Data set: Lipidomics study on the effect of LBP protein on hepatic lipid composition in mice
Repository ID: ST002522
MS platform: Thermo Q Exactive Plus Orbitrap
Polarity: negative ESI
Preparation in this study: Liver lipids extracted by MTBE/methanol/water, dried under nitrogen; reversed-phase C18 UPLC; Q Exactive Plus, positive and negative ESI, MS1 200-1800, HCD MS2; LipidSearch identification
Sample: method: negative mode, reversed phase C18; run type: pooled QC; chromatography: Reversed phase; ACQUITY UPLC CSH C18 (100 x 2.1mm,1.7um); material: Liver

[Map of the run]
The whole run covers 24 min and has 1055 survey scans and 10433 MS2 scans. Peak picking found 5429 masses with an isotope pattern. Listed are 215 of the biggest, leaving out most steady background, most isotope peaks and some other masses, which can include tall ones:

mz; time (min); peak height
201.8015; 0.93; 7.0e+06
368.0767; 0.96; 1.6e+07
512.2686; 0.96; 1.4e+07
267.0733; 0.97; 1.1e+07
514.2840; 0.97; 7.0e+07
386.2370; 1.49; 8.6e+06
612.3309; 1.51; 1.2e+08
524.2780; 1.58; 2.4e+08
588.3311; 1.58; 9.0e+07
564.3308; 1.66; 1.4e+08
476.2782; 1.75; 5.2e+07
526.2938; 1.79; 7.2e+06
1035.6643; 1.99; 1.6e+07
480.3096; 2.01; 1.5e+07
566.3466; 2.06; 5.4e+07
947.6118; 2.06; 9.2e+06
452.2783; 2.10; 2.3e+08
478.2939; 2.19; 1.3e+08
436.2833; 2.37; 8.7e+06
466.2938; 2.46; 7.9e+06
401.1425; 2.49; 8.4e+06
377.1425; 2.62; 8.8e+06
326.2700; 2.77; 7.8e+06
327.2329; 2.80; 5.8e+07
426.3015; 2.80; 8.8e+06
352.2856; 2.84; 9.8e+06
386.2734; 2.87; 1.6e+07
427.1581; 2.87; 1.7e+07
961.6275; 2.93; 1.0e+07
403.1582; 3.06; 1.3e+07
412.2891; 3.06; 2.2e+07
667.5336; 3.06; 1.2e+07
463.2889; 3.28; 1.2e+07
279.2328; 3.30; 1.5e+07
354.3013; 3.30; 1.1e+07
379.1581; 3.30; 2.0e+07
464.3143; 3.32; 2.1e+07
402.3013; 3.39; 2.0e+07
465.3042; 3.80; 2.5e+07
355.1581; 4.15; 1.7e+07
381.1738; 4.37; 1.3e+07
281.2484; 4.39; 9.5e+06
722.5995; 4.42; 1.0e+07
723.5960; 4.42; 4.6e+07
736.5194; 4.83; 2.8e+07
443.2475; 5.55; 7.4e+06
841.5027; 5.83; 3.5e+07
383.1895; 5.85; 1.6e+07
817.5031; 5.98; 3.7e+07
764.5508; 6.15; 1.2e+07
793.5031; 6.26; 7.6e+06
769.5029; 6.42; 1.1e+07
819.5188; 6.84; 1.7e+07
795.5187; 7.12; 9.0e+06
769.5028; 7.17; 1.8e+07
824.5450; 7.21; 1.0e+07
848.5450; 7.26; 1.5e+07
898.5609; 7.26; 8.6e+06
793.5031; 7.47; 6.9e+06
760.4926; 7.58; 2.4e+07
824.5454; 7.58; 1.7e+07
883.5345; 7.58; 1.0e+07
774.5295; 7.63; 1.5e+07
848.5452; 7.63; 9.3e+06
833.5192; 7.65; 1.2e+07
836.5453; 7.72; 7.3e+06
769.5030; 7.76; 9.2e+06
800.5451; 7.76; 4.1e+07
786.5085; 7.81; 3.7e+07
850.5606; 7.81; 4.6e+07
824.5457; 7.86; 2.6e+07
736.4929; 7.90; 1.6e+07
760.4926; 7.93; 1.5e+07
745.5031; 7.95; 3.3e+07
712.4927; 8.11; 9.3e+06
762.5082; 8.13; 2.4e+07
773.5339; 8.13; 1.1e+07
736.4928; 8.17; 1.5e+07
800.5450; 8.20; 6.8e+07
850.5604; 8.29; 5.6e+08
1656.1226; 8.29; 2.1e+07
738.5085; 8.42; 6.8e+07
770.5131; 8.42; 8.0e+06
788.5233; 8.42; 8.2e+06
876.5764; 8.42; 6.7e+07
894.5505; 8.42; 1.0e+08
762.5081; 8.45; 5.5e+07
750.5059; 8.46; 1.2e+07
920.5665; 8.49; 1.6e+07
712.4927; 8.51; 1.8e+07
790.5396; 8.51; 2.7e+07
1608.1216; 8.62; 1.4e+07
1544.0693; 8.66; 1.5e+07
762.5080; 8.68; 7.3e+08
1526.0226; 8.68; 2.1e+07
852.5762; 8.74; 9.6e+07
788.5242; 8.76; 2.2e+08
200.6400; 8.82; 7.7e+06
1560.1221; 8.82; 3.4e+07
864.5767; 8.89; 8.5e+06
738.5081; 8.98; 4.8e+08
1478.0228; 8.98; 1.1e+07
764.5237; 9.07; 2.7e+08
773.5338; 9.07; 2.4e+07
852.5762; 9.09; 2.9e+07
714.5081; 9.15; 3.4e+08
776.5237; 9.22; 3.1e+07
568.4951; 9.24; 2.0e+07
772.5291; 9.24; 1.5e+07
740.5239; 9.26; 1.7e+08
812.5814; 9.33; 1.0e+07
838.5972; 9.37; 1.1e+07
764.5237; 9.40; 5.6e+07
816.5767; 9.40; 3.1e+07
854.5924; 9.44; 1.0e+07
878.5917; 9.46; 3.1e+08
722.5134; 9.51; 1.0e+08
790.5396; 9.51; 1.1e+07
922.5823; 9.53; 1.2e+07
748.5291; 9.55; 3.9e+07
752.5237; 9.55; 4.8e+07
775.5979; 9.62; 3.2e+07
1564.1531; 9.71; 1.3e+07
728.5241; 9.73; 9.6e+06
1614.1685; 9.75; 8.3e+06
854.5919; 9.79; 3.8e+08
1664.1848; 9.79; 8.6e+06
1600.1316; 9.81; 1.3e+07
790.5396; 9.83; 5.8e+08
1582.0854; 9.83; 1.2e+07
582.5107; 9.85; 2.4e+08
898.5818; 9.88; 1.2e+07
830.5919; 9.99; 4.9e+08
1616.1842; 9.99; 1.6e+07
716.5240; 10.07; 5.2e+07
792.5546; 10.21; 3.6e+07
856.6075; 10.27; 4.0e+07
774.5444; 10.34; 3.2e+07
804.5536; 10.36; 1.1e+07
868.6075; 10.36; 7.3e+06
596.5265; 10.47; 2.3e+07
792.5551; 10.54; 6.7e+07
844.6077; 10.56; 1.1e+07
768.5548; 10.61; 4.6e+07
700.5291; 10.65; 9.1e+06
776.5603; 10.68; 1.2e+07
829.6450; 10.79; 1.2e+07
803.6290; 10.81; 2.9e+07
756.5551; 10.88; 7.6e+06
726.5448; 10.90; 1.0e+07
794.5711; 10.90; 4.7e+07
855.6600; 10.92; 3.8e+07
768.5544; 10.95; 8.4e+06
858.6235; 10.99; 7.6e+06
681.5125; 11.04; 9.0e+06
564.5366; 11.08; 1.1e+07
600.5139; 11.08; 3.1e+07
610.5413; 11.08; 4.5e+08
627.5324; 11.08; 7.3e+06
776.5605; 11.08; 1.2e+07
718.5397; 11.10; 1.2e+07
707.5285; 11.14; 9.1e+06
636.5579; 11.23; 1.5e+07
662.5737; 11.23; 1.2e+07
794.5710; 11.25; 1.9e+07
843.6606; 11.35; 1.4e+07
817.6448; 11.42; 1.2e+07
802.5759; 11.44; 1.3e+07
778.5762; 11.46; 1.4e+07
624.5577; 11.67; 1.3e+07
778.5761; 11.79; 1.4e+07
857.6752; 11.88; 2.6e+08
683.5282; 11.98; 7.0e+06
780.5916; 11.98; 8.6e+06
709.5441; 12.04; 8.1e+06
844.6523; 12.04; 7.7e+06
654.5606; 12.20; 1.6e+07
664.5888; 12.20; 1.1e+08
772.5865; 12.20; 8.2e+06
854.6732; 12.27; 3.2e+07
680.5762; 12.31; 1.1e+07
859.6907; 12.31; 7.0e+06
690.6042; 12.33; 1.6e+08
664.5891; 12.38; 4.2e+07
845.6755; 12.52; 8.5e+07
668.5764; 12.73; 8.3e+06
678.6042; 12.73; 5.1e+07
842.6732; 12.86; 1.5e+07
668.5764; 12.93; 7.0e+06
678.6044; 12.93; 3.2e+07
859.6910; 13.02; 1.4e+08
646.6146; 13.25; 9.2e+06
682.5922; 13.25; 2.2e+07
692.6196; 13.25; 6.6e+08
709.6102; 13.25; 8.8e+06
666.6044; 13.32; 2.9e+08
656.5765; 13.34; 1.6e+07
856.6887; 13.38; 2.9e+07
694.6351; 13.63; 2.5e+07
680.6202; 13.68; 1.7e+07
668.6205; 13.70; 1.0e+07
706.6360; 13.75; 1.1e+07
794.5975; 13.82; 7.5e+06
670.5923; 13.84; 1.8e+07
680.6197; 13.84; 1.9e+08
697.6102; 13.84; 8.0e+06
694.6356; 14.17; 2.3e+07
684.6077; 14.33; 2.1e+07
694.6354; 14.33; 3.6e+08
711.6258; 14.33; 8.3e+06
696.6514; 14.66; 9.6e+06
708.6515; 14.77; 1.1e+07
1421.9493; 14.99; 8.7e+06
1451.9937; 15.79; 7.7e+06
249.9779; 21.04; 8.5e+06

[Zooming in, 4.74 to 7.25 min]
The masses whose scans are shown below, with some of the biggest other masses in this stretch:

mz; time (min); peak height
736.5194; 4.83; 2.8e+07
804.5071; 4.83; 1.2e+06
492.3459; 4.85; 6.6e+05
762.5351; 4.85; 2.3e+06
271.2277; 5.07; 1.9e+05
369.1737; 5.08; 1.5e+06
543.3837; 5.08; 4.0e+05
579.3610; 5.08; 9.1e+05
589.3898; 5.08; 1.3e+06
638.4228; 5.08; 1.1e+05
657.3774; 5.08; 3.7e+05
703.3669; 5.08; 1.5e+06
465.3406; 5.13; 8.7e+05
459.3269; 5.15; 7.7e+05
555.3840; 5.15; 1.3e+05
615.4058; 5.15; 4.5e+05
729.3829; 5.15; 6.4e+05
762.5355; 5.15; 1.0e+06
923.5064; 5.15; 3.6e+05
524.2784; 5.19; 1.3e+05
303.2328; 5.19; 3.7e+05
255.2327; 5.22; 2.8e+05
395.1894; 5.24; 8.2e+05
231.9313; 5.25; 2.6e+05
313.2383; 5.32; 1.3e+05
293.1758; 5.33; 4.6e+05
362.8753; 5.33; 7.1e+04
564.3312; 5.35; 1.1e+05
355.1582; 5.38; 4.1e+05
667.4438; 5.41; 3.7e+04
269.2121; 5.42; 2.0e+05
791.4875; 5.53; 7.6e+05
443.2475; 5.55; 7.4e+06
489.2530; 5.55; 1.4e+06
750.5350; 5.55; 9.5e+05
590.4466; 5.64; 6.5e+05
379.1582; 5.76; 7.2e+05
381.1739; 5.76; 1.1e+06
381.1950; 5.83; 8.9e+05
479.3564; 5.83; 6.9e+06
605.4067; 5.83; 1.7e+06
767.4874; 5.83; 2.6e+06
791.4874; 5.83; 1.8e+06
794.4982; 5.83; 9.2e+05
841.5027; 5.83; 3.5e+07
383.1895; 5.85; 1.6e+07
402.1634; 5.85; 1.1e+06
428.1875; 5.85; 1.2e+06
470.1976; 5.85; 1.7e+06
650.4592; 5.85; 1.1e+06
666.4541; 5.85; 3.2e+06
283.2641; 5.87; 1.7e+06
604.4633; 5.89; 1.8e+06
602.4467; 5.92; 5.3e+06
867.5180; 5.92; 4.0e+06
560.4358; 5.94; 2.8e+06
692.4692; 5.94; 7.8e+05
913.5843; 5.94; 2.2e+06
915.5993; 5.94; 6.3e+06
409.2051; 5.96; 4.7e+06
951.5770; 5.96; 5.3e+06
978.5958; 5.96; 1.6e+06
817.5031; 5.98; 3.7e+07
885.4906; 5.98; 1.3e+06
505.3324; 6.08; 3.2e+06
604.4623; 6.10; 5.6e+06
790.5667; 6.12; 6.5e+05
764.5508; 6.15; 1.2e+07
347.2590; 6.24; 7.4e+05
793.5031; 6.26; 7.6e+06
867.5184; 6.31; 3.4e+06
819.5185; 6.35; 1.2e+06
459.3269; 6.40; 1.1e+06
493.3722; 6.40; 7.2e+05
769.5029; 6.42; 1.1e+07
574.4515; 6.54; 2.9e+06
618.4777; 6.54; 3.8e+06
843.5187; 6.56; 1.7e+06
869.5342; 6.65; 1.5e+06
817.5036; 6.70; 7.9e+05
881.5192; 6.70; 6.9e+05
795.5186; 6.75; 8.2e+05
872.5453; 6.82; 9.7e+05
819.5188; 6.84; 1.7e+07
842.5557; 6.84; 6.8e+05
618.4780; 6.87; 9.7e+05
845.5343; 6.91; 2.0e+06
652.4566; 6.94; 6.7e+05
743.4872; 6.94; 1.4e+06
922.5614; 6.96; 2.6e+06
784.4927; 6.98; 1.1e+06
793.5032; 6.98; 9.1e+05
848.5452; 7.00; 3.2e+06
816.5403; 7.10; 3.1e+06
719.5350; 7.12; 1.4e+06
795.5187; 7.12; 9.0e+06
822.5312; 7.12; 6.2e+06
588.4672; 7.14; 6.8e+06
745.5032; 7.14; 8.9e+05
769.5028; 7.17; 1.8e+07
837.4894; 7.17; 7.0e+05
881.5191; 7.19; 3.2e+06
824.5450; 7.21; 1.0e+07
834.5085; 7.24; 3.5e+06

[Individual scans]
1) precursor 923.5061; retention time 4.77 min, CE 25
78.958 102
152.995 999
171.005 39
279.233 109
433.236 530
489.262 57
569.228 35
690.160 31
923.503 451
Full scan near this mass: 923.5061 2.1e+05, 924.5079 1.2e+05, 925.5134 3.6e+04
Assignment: [M-H]- of C45H82O15P2: DLCL 36:4, CCCCCC=CC=CCCCCCCCCC(=O)OCC(O)COP(=O)(O)OCC(O)COP(=O)(O)OCC(O)COC(=O)CCCCCCCCC=CC=CCCCCC, or an isomer much like it. Likely class: Glycerophospholipids.
Peaks:
- m/z 78.958 O3P-
- m/z 152.995 C3H6O5P-
- m/z 279.233 C18H31O2-
- m/z 433.236 C21H38O7P-
- m/z 489.262 C24H42O8P-
- m/z 923.503 C45H81O15P2- precursor
Structure candidates for C45H82O15P2 [M-H]-, most likely first:
- 0.42 DLCL 36:4, CCCCCC=CC=CCCCCCCCCC(=O)OCC(O)COP(=O)(O)OCC(O)COP(=O)(O)OCC(O)COC(=O)CCCCCCCCC=CC=CCCCCC
- 0.58 not listed

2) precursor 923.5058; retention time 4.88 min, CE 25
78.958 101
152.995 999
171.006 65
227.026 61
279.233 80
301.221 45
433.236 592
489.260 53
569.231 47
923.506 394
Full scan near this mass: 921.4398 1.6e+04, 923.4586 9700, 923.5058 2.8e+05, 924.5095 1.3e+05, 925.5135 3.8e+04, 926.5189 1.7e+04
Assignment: [M-H]- of C45H82O15P2: DLCL 36:4, CCCCCC=CC=CCCCCCCCCC(=O)OCC(O)COP(=O)(O)OCC(O)COP(=O)(O)OCC(O)COC(=O)CCCCCCCCC=CC=CCCCCC, or an isomer much like it. Likely class: Glycerophospholipids.
Peaks:
- m/z 152.995 C3H6O5P-
- m/z 171.006 C3H8O6P-
- m/z 279.233 C18H31O2-
- m/z 433.236 C21H38O7P-
- m/z 923.506 C45H81O15P2- precursor
Structure candidates for C45H82O15P2 [M-H]-, most likely first:
- 0.42 DLCL 36:4, CCCCCC=CC=CCCCCCCCCC(=O)OCC(O)COP(=O)(O)OCC(O)COP(=O)(O)OCC(O)COC(=O)CCCCCCCCC=CC=CCCCCC
- 0.58 not listed

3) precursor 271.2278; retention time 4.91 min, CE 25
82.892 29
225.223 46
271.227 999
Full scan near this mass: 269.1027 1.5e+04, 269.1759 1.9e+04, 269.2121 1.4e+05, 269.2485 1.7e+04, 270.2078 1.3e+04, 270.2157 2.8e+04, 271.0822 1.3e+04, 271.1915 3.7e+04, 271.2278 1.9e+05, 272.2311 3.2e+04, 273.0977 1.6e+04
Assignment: The ion is C16H31O3-. Likely class: Fatty Acyls. A better scan would help confirm this.
Peaks:
- m/z 225.223 C15H29O-
- m/z 271.227 C16H31O3- precursor

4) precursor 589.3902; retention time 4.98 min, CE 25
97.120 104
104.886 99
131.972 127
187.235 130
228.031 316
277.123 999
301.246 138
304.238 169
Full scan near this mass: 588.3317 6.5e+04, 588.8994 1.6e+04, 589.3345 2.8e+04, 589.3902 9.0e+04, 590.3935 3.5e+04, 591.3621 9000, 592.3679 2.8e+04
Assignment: The ion is C30H57N2O7S-. Likely class: Fatty Acyls. A better scan would help confirm this.

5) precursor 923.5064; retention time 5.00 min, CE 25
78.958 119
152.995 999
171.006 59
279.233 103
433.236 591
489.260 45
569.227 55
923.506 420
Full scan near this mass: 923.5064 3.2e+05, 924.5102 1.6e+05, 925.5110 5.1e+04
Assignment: C45H82O15P2, seen as [M-H]-: *OCC(O)COP(=O)(O)OCC(O)COP(=O)(O)OCC(O)CO* with * = 2 chains, 36:4 in total. Only the total of carbons and double bonds is known.
Peaks:
- m/z 152.995 C3H6O5P-
- m/z 171.006 C3H8O6P-
- m/z 279.233 C18H31O2-
- m/z 433.236 C21H38O7P-
- m/z 923.506 C45H81O15P2- precursor

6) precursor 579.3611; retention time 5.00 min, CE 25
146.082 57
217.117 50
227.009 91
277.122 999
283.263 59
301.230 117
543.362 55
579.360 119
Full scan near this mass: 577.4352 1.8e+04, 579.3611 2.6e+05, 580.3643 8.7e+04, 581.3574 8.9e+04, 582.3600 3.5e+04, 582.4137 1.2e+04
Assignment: Elutes with scan 4, and together they fit one molecule, C29H56N2O5S, as [M+HCOO]- there and [M+Cl]- here. So this ion is probably C29H56ClN2O5S-.
Peaks:
- m/z 146.082 C6H12NO3-
- m/z 301.230 C18H34ClO-
- m/z 579.360 C29H56ClN2O5S- precursor
Structure candidates for C29H56N2O5S [M+Cl]-, most likely first:
- 0.22 CCCCCCCCCCCCCCCCCC(=O)SCCNC(=O)CCNC(=O)C(O)C(C)(C)CO (in silico)
- 0.78 not listed

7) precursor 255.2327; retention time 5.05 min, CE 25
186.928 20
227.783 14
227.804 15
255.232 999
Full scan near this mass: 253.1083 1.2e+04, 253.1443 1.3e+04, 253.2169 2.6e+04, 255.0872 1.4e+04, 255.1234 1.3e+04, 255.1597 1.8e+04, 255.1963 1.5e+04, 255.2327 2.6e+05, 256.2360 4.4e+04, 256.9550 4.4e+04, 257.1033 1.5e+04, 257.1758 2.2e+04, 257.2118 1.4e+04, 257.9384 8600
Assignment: Likely inorganic or metal-containing ion. A better scan would help confirm this.

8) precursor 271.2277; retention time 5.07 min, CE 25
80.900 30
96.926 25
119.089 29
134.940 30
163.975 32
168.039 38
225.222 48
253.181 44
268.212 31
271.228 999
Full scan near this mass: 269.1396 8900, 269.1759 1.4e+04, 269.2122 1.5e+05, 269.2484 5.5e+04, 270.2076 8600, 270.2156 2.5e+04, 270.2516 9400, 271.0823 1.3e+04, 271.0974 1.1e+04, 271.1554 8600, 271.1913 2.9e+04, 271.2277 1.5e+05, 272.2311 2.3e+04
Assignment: The ion is C16H31O3-. A better scan would help confirm this.

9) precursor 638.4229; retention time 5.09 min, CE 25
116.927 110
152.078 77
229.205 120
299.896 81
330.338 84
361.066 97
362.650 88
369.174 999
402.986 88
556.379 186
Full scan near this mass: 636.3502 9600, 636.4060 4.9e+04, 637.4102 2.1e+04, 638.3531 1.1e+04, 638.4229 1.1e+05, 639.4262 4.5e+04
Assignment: Tentative formulas, best first: C42H56NO4-, score 0.22.

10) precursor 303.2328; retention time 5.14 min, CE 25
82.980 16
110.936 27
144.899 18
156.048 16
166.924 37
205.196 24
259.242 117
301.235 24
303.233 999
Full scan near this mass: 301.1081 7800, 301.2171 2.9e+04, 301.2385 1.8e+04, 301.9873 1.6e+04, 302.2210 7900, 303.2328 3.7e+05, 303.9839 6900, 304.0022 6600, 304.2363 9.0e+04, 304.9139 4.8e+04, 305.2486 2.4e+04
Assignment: Likely formula C20H32O2 ([M-H]-, ion C20H31O2-). A better scan would help confirm this.
Peaks:
- m/z 205.196 C15H25-
- m/z 259.242 C19H31-
- m/z 303.233 C20H31O2- precursor

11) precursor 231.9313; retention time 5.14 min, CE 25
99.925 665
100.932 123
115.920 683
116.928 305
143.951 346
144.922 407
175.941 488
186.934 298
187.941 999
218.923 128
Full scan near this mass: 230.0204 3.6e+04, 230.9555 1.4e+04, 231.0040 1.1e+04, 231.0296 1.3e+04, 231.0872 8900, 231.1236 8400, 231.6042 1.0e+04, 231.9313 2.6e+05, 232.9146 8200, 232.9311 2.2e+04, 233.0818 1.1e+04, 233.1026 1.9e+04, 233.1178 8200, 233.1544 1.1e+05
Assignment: Likely inorganic or metal-containing ion.

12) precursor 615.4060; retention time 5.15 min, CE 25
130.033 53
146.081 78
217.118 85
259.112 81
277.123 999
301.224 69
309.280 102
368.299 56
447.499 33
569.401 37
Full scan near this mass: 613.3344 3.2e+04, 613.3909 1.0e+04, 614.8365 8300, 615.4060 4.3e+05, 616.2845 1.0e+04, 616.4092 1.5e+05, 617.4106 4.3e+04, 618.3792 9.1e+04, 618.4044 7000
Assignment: Best ion formula, uncertain: C32H59N2O7S-.
Peaks:
- m/z 130.033 C5H8NOS-
- m/z 217.118 C9H17N2O4-
- m/z 309.280 C20H37O2-
- m/z 368.299 C22H42NOS-

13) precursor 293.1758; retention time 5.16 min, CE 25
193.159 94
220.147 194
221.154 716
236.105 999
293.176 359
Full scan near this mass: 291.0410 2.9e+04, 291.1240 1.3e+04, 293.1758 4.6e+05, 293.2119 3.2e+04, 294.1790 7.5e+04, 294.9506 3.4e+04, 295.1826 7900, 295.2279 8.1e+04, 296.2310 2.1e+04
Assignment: The ion is C17H25O4-.
Peaks:
- m/z 193.159 C13H21O-
- m/z 220.147 C14H20O2-•
- m/z 221.154 C14H21O2-
- m/z 236.105 C13H16O4-•
- m/z 293.176 C17H25O4- precursor

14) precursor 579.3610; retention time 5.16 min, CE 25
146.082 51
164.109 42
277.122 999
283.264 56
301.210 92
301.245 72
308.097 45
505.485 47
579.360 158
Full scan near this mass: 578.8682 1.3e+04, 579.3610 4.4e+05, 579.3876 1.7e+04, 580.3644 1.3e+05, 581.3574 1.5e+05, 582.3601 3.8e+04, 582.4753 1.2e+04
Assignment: Elutes with scan 4, and together they fit one molecule, C29H56N2O5S, as [M+HCOO]- there and [M+Cl]- here. So this ion is probably C29H56ClN2O5S-.
Peaks:
- m/z 146.082 C6H12NO3-
- m/z 283.264 C18H35O2-
- m/z 579.360 C29H56ClN2O5S- precursor
Structure candidates for C29H56N2O5S [M+Cl]-, most likely first:
- 0.22 CCCCCCCCCCCCCCCCCC(=O)SCCNC(=O)CCNC(=O)C(O)C(C)(C)CO (in silico)
- 0.78 not listed

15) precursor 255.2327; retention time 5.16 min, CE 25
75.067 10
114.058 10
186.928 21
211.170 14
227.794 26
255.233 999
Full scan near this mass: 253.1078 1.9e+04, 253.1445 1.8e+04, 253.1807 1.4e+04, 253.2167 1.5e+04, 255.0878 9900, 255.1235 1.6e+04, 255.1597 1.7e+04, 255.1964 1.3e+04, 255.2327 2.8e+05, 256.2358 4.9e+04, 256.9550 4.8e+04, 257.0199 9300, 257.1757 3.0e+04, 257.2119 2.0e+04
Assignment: Likely inorganic or metal-containing ion. A better scan would help confirm this.

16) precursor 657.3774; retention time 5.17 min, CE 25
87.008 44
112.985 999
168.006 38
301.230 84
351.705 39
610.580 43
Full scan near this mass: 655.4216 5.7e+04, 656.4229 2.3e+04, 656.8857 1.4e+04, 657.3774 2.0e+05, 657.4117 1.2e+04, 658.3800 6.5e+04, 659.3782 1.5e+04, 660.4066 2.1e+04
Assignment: Comes out with scan 6, and the two masses fit one molecule, C29H56N2O5S, as [M+Cl]- there and [M+CF3COO]- here. Without that clue: Best ion formula, uncertain: C31H58N2NaO9S-. Another ion of the same compound would help confirm this.
Peaks:
- m/z 112.985 C2H2NaO4-

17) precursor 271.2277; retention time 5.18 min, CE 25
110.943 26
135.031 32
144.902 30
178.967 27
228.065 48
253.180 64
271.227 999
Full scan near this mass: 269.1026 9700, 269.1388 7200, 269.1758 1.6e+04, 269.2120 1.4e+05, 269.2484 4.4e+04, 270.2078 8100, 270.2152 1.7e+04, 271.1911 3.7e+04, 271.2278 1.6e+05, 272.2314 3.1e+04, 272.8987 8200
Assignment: The ion is C16H31O3-. A better scan would help confirm this.

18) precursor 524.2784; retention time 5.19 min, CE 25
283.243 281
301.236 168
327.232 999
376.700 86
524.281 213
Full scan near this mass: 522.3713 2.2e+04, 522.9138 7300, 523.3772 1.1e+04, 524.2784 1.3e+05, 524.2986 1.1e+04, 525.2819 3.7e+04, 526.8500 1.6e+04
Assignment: A weak lead: LPE 22:6, C27H44NO7P, [M-H]-.
Peaks:
- m/z 283.243 C21H31-
- m/z 327.232 C22H31O2-
- m/z 524.281 C27H43NO7P- precursor

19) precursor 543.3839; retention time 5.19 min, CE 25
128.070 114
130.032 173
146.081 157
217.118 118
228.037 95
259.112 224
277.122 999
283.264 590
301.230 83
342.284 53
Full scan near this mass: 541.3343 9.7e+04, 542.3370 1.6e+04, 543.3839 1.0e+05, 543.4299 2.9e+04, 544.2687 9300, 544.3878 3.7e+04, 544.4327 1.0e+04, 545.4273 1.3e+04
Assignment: Comes out with scan 6, and together they fit one molecule, C29H56N2O5S, as [M+Cl]- there and [M-H]- here. So this ion is probably C29H55N2O5S-.
Peaks:
- m/z 283.264 C18H35O2-
- m/z 342.284 C20H40NOS-

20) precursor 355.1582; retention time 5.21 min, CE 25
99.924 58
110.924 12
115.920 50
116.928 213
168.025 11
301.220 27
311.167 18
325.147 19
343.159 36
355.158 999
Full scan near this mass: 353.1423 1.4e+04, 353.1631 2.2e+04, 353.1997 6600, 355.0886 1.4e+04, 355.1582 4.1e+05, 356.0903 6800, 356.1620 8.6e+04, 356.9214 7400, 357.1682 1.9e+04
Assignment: Reads as iron adduct ion (FeC17H31O4-).

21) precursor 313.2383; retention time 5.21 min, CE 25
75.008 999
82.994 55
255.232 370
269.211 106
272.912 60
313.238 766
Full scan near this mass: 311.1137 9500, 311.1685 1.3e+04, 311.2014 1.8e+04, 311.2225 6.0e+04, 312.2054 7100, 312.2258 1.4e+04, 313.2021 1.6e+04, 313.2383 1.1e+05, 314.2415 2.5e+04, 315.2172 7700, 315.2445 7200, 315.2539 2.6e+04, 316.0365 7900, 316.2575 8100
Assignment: Likely formula C18H34O4 ([M-H]-, ion C18H33O4-).

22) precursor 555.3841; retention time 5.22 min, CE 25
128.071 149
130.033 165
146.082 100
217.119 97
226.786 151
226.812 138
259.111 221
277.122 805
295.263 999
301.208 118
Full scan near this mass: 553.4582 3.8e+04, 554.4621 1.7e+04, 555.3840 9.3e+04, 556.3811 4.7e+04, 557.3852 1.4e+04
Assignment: Best ion formula, uncertain: C30H55N2O5S-. Another ion of the same compound would help confirm this.
Peaks:
- m/z 128.071 C6H10NO2-
- m/z 130.033 C5H8NOS-
- m/z 146.082 C6H12NO3-
- m/z 217.119 C9H17N2O4-
- m/z 259.111 C11H19N2O3S-
- m/z 295.263 C19H35O2-

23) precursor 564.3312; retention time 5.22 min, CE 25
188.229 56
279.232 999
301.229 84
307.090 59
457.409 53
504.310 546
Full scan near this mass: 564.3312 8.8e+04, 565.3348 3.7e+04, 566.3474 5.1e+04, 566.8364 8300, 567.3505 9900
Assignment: Lipid: LPC 18:2 (C26H50NO7P, [M+HCOO]-). The chain is known only by its carbons and double bonds.
Peaks:
- m/z 279.232 C18H31O2-
- m/z 504.310 C25H47NO7P-

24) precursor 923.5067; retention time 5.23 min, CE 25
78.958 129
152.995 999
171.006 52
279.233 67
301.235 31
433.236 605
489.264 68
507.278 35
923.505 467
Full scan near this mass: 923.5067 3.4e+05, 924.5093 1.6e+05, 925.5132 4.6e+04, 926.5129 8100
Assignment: Lipid *OCC(O)COP(=O)(O)OCC(O)COP(=O)(O)OCC(O)CO* with * = 2 chains, 36:4 in total (C45H82O15P2, [M-H]-), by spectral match.
Peaks:
- m/z 152.995 C3H6O5P-
- m/z 171.006 C3H8O6P-
- m/z 279.233 C18H31O2-
- m/z 433.236 C21H38O7P-
- m/z 489.264 C31H37O5-
- m/z 923.505 C45H81O15P2- precursor

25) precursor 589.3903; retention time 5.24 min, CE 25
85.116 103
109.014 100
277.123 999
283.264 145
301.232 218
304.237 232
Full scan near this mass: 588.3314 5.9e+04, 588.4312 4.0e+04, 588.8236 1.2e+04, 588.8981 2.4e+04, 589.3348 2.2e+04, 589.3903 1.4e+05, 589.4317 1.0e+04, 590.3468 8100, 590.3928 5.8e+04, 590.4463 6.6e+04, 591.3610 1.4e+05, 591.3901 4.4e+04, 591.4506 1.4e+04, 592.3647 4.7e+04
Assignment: This mass peaks at the same time as that of scan 6, and together they fit one molecule, C29H56N2O5S, as [M+Cl]- there and [M+HCOO]- here. The ion is then C30H57N2O7S-.
Peaks:
- m/z 109.014 C2H5O5-
- m/z 283.264 C18H35O2-
- m/z 301.232 C16H33N2OS-

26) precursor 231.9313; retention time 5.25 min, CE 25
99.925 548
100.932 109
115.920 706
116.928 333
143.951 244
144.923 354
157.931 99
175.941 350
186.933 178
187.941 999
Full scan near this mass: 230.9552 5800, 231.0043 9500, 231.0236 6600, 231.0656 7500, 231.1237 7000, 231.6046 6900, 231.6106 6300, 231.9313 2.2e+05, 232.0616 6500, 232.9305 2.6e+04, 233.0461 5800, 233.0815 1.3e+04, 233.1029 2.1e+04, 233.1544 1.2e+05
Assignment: Likely inorganic or metal-containing ion.

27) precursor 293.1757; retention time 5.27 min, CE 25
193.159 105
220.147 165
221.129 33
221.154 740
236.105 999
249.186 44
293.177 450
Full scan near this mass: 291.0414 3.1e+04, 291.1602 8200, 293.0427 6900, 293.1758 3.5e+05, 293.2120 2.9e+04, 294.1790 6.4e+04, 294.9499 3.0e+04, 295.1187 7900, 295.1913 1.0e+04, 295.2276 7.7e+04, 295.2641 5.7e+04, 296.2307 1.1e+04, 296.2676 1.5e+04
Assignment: The ion is C17H25O4-.
Peaks:
- m/z 193.159 C13H21O-
- m/z 220.147 C14H20O2-•
- m/z 221.154 C14H21O2-
- m/z 236.105 C13H16O4-•
- m/z 249.186 C16H25O2-
- m/z 293.177 C17H25O4- precursor

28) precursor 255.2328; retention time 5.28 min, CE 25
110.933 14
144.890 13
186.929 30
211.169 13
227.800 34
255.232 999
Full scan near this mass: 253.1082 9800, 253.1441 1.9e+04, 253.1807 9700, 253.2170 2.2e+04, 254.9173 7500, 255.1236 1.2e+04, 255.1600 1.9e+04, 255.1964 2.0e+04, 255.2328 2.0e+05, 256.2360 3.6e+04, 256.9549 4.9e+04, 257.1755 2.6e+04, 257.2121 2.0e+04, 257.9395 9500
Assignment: Best ion formula, uncertain: C16H31O2-.

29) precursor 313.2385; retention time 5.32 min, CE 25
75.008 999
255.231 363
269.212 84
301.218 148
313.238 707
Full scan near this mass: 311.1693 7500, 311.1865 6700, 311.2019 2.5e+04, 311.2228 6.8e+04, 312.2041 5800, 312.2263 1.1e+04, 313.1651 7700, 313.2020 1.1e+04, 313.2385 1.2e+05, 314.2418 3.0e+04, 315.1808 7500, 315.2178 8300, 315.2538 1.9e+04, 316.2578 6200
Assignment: Best ion formula, uncertain: C18H33O4-. A better scan would help confirm this.

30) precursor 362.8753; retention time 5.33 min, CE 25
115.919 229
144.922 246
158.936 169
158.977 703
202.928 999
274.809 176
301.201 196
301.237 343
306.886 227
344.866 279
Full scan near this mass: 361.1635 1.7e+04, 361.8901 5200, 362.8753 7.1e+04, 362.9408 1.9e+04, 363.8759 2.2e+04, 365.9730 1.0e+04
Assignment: Likely inorganic or metal-containing ion.

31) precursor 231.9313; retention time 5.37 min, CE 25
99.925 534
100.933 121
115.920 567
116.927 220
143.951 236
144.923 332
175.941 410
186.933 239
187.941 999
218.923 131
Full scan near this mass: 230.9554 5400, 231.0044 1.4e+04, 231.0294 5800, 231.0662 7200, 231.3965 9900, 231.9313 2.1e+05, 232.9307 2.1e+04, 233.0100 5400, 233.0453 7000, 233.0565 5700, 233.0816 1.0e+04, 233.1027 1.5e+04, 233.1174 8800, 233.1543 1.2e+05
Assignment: Likely inorganic or metal-containing ion.

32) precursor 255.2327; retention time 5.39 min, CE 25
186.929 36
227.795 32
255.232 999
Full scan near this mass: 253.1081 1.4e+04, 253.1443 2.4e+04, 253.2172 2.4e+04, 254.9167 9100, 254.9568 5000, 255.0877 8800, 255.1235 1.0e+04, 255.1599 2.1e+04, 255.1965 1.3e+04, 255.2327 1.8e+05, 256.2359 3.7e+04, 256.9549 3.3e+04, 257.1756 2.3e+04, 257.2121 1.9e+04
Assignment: Likely inorganic or metal-containing ion. A better scan would help confirm this.

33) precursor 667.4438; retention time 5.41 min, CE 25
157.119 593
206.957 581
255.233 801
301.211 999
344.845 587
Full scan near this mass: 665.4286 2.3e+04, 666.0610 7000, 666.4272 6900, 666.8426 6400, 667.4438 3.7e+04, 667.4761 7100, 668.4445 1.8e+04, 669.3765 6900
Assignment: Best ion formula, uncertain: C37H63O10-. A better scan would help confirm this. Some main peaks are unassigned, so the spectrum may be mixed.

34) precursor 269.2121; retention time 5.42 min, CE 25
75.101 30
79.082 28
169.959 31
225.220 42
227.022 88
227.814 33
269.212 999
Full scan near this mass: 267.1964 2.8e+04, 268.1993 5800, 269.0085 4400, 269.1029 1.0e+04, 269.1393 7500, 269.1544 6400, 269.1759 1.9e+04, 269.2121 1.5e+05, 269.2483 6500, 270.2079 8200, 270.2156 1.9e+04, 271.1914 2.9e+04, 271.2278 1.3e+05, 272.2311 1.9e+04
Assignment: Best ion formula, uncertain: C16H29O3-. A better scan would help confirm this.

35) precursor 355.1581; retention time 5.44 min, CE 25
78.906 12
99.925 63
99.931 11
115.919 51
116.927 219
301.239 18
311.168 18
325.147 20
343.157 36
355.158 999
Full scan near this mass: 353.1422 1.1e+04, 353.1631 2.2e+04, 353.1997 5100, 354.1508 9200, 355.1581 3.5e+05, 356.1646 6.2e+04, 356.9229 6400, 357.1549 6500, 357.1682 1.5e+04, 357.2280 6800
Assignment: Reads as iron adduct ion (FeC17H31O4-).

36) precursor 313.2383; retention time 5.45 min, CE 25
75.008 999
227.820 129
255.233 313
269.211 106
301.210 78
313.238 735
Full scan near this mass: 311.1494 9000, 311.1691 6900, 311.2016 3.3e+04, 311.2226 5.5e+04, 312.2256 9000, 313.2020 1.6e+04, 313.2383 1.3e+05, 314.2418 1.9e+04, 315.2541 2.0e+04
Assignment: Likely formula C18H34O4 ([M-H]-, ion C18H33O4-).

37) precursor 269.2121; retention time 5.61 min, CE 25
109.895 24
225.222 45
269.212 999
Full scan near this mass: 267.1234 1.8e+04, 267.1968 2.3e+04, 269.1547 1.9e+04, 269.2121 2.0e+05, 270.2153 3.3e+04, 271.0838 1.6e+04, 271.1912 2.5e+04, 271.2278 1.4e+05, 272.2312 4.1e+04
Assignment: Best ion formula, uncertain: C16H29O3-. A better scan would help confirm this.
Peaks:
- m/z 225.222 C15H29O-
- m/z 269.212 C16H29O3- precursor

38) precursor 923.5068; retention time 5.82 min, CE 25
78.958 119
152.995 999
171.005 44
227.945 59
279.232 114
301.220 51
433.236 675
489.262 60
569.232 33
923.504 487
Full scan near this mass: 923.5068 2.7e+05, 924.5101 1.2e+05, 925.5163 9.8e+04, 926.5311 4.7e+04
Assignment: [M-H]- of C45H82O15P2: DLCL 36:4, CCCCCC=CC=CCCCCCCCCC(=O)OCC(O)COP(=O)(O)OCC(O)COP(=O)(O)OCC(O)COC(=O)CCCCCCCCC=CC=CCCCCC, or an isomer much like it. Likely class: Glycerophospholipids.
Peaks:
- m/z 152.995 C3H6O5P-
- m/z 279.232 C18H31O2-
- m/z 433.236 C21H38O7P-
- m/z 489.262 C24H42O8P-
- m/z 923.504 C45H81O15P2- precursor
Structure candidates for C45H82O15P2 [M-H]-, most likely first:
- 0.41 DLCL 36:4, CCCCCC=CC=CCCCCCCCCC(=O)OCC(O)COP(=O)(O)OCC(O)COP(=O)(O)OCC(O)COC(=O)CCCCCCCCC=CC=CCCCCC
- 0.59 not listed

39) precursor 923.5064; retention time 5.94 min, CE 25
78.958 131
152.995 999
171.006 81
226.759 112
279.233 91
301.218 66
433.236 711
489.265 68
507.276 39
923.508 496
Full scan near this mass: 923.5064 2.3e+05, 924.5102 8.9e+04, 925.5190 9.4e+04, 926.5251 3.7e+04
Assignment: [M-H]- of *OCC(O)COP(=O)(O)OCC(O)COP(=O)(O)OCC(O)CO* with * = 2 chains, 36:4 in total, C45H82O15P2; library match, given at the level the spectrum supports.
Peaks:
- m/z 78.958 O3P-
- m/z 152.995 C3H6O5P-
- m/z 171.006 C3H8O6P-
- m/z 279.233 C18H31O2-
- m/z 433.236 C21H38O7P-
- m/z 489.265 C31H37O5-
- m/z 507.276 C31H39O6-
- m/z 923.508 C45H81O15P2- precursor

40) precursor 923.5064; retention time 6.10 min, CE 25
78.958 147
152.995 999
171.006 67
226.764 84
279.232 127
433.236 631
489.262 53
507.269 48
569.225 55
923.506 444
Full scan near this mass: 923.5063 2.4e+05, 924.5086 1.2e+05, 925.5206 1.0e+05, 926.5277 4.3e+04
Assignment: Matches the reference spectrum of *OCC(O)COP(=O)(O)OCC(O)COP(=O)(O)OCC(O)CO* with * = 2 chains, 36:4 in total: C45H82O15P2, ion [M-H]-.
Peaks:
- m/z 78.958 O3P-
- m/z 152.995 C3H6O5P-
- m/z 171.006 C3H8O6P-
- m/z 279.232 C18H31O2-
- m/z 433.236 C21H38O7P-
- m/z 489.262 C24H42O8P-
- m/z 507.269 C38H35O-
- m/z 923.506 C45H81O15P2- precursor

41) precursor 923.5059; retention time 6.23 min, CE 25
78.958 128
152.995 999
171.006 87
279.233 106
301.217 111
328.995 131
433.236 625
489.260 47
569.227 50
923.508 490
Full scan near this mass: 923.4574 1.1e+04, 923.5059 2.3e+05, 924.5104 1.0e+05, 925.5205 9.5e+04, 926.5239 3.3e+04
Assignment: [M-H]- of C45H82O15P2. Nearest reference: *OCC(O)COP(=O)(O)OCC(O)COP(=O)(O)OCC(O)CO* with * = 2 chains, 36:4 in total; the fit is partial.
Peaks:
- m/z 78.958 O3P-
- m/z 152.995 C3H6O5P-
- m/z 171.006 C3H8O6P-
- m/z 279.233 C18H31O2-
- m/z 433.236 C21H38O7P-
- m/z 489.260 C38H33-
- m/z 923.508 C45H81O15P2- precursor

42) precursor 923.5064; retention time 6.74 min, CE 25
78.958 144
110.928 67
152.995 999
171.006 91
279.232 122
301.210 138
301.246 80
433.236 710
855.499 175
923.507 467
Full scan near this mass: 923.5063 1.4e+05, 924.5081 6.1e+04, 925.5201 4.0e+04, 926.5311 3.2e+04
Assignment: [M-H]- of C45H82O15P2: DLCL 36:4, CCCCCC=CC=CCCCCCCCCC(=O)OCC(O)COP(=O)(O)OCC(O)COP(=O)(O)OCC(O)COC(=O)CCCCCCCCC=CC=CCCCCC, or an isomer much like it. Likely class: Glycerophospholipids.
Peaks:
- m/z 152.995 C3H6O5P-
- m/z 171.006 C3H8O6P-
- m/z 279.232 C18H31O2-
- m/z 433.236 C21H38O7P-
- m/z 923.507 C45H81O15P2- precursor
Structure candidates for C45H82O15P2 [M-H]-, most likely first:
- 0.40 DLCL 36:4, CCCCCC=CC=CCCCCCCCCC(=O)OCC(O)COP(=O)(O)OCC(O)COP(=O)(O)OCC(O)COC(=O)CCCCCCCCC=CC=CCCCCC
- 0.60 not listed

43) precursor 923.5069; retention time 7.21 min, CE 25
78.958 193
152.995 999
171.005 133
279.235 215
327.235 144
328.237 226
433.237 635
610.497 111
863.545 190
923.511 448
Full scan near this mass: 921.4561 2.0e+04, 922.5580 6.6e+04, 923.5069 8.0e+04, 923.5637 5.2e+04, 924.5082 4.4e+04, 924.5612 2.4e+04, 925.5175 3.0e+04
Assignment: Best ion formula, uncertain: C45H81O15P2-. The call may need more than this one scan.
Peaks:
- m/z 78.958 O3P-
- m/z 152.995 C3H6O5P-
- m/z 171.005 C3H8O6P-
- m/z 433.237 C28H33O4-
- m/z 610.497 C40H66O4-•
- m/z 923.511 C45H81O15P2- precursor

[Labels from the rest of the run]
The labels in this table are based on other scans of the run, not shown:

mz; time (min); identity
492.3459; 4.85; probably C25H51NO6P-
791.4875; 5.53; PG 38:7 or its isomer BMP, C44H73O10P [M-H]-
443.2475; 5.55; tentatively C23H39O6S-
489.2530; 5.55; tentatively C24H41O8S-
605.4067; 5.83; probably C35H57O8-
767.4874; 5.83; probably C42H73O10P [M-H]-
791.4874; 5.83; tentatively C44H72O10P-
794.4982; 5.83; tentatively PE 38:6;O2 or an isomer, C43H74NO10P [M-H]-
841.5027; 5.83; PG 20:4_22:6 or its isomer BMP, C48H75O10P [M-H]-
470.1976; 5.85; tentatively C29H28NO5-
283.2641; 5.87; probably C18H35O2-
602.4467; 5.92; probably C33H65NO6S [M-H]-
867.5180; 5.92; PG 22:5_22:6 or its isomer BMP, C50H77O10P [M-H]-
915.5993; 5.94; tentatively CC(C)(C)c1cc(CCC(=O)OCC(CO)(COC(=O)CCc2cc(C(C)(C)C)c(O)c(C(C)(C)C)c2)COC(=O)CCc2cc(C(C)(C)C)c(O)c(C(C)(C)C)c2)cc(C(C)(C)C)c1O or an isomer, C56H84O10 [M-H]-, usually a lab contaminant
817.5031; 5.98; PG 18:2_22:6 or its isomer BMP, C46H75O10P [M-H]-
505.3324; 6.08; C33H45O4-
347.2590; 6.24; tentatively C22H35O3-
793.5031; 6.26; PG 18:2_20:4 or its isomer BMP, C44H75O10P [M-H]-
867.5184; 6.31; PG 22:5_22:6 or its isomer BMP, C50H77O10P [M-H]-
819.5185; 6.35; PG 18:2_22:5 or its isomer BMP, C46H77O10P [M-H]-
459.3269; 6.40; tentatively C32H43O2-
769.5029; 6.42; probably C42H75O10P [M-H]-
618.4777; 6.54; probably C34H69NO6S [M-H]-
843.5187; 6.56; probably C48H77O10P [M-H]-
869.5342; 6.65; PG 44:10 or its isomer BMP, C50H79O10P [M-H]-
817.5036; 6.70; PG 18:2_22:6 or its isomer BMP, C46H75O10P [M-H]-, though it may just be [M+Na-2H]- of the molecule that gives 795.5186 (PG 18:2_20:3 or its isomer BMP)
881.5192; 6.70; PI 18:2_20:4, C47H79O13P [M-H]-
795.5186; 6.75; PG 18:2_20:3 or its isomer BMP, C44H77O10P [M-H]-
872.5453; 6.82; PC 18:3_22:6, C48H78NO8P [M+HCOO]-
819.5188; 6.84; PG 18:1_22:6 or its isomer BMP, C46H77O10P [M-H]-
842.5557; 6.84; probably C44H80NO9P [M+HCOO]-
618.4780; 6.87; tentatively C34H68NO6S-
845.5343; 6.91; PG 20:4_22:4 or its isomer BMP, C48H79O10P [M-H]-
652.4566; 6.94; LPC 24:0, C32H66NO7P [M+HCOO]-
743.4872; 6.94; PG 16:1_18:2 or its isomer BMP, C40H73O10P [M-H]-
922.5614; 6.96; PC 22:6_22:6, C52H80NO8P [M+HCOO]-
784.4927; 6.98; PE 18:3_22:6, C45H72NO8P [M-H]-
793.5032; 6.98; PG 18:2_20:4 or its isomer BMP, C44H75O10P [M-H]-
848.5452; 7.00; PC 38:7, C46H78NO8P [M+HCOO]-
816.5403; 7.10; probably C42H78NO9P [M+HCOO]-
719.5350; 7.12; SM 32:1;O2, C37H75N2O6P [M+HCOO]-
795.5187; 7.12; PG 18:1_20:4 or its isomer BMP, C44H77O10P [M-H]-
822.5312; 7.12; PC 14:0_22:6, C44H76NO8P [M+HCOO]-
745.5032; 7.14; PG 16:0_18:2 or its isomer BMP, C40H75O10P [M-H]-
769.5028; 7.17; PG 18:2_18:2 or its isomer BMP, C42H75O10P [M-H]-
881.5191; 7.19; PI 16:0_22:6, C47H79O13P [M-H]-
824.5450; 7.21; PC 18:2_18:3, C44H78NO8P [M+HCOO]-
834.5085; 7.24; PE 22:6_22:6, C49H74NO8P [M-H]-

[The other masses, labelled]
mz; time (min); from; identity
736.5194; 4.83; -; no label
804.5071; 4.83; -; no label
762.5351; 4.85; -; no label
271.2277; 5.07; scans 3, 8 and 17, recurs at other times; probably C16H31O3- (perhaps background, or a peak's tail)
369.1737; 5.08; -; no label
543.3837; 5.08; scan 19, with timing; probably [M-H]- of the molecule that gives 579.3610 (C29H56N2O5S)
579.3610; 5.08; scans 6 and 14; probably C29H56N2O5S [M+Cl]-
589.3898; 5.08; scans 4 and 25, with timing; probably [M+HCOO]- of the molecule that gives 579.3610 (C29H56N2O5S)
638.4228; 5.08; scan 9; no label
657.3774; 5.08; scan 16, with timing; tentatively C31H58N2NaO9S-, though it may just be [M+CF3COO]- of the molecule that gives 579.3610 (C29H56N2O5S)
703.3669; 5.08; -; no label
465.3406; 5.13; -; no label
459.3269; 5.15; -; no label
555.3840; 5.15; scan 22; tentatively C30H55N2O5S-
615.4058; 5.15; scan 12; tentatively C32H59N2O7S-
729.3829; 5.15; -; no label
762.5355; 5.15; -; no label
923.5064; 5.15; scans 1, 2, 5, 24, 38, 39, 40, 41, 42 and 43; DLCL 36:4 or an isomer, C45H82O15P2 [M-H]-
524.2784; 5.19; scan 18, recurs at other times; tentatively LPE 22:6, C27H44NO7P [M-H]- (perhaps background, or a peak's tail)
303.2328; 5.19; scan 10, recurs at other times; probably C20H32O2 [M-H]- (perhaps background, or a peak's tail)
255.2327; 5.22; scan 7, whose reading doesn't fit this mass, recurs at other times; no label (perhaps background, or a peak's tail)
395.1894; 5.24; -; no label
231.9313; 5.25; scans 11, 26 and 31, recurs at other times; probably an inorganic or metal-containing ion (perhaps background, or a peak's tail)
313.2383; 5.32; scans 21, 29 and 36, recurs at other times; probably C18H34O4 [M-H]- (perhaps background, or a peak's tail)
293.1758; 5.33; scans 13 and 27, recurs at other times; C17H25O4- (perhaps background, or a peak's tail)
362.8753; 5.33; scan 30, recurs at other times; probably an inorganic or metal-containing ion (perhaps background, or a peak's tail)
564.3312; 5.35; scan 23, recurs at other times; LPC 18:2, C26H50NO7P [M+HCOO]- (perhaps background, or a peak's tail)
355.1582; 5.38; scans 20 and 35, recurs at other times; probably an iron adduct ion (perhaps background, or a peak's tail)
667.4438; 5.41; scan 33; tentatively C37H63O10- (the spectrum may be mixed)
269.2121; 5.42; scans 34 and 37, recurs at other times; tentatively C16H29O3- (perhaps background, or a peak's tail)
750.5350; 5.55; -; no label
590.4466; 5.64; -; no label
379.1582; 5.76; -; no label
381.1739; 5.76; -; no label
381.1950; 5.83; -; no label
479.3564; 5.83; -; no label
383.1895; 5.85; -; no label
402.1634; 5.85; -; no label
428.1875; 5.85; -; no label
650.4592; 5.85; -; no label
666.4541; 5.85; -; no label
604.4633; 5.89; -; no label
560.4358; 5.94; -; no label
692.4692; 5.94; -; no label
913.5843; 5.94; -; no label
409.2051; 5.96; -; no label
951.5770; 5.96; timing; probably [M+Cl]- of the molecule that gives 915.5993 (C56H84O10), usually a lab contaminant
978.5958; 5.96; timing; probably [M+NO3]- of the molecule that gives 915.5993 (C56H84O10), usually a lab contaminant
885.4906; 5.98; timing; probably [M-H+HCOONa]- of the molecule that gives 817.5031 (PG 18:2_22:6 or its isomer BMP)
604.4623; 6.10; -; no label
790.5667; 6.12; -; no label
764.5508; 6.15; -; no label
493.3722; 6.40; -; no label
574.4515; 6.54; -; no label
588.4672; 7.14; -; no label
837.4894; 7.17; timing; probably [M-H+HCOONa]- of the molecule that gives 769.5028 (PG 18:2_18:2 or its isomer BMP)

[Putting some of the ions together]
- At 5.08 min, 3 masses probably come from one molecule, C29H56N2O5S: 579.3610 [M+Cl]-, 543.3837 [M-H]- and 589.3898 [M+HCOO]-.
- At 5.94 min, 3 masses probably come from one molecule, tentatively CC(C)(C)c1cc(CCC(=O)OCC(CO)(COC(=O)CCc2cc(C(C)(C)C)c(O)c(C(C)(C)C)c2)COC(=O)CCc2cc(C(C)(C)C)c(O)c(C(C)(C)C)c2)cc(C(C)(C)C)c1O or an isomer (C56H84O10), usually a lab contaminant: 915.5993 [M-H]-, 951.5770 [M+Cl]- and 978.5958 [M+NO3]-.
- At 5.98 min, 2 masses probably come from one molecule, PG 18:2_22:6 or its isomer BMP (C46H75O10P): 817.5031 [M-H]- and 885.4906 [M-H+HCOONa]-.
- At 7.17 min, 2 masses probably come from one molecule, PG 18:2_18:2 or its isomer BMP (C42H75O10P): 769.5028 [M-H]- and 837.4894 [M-H+HCOONa]-.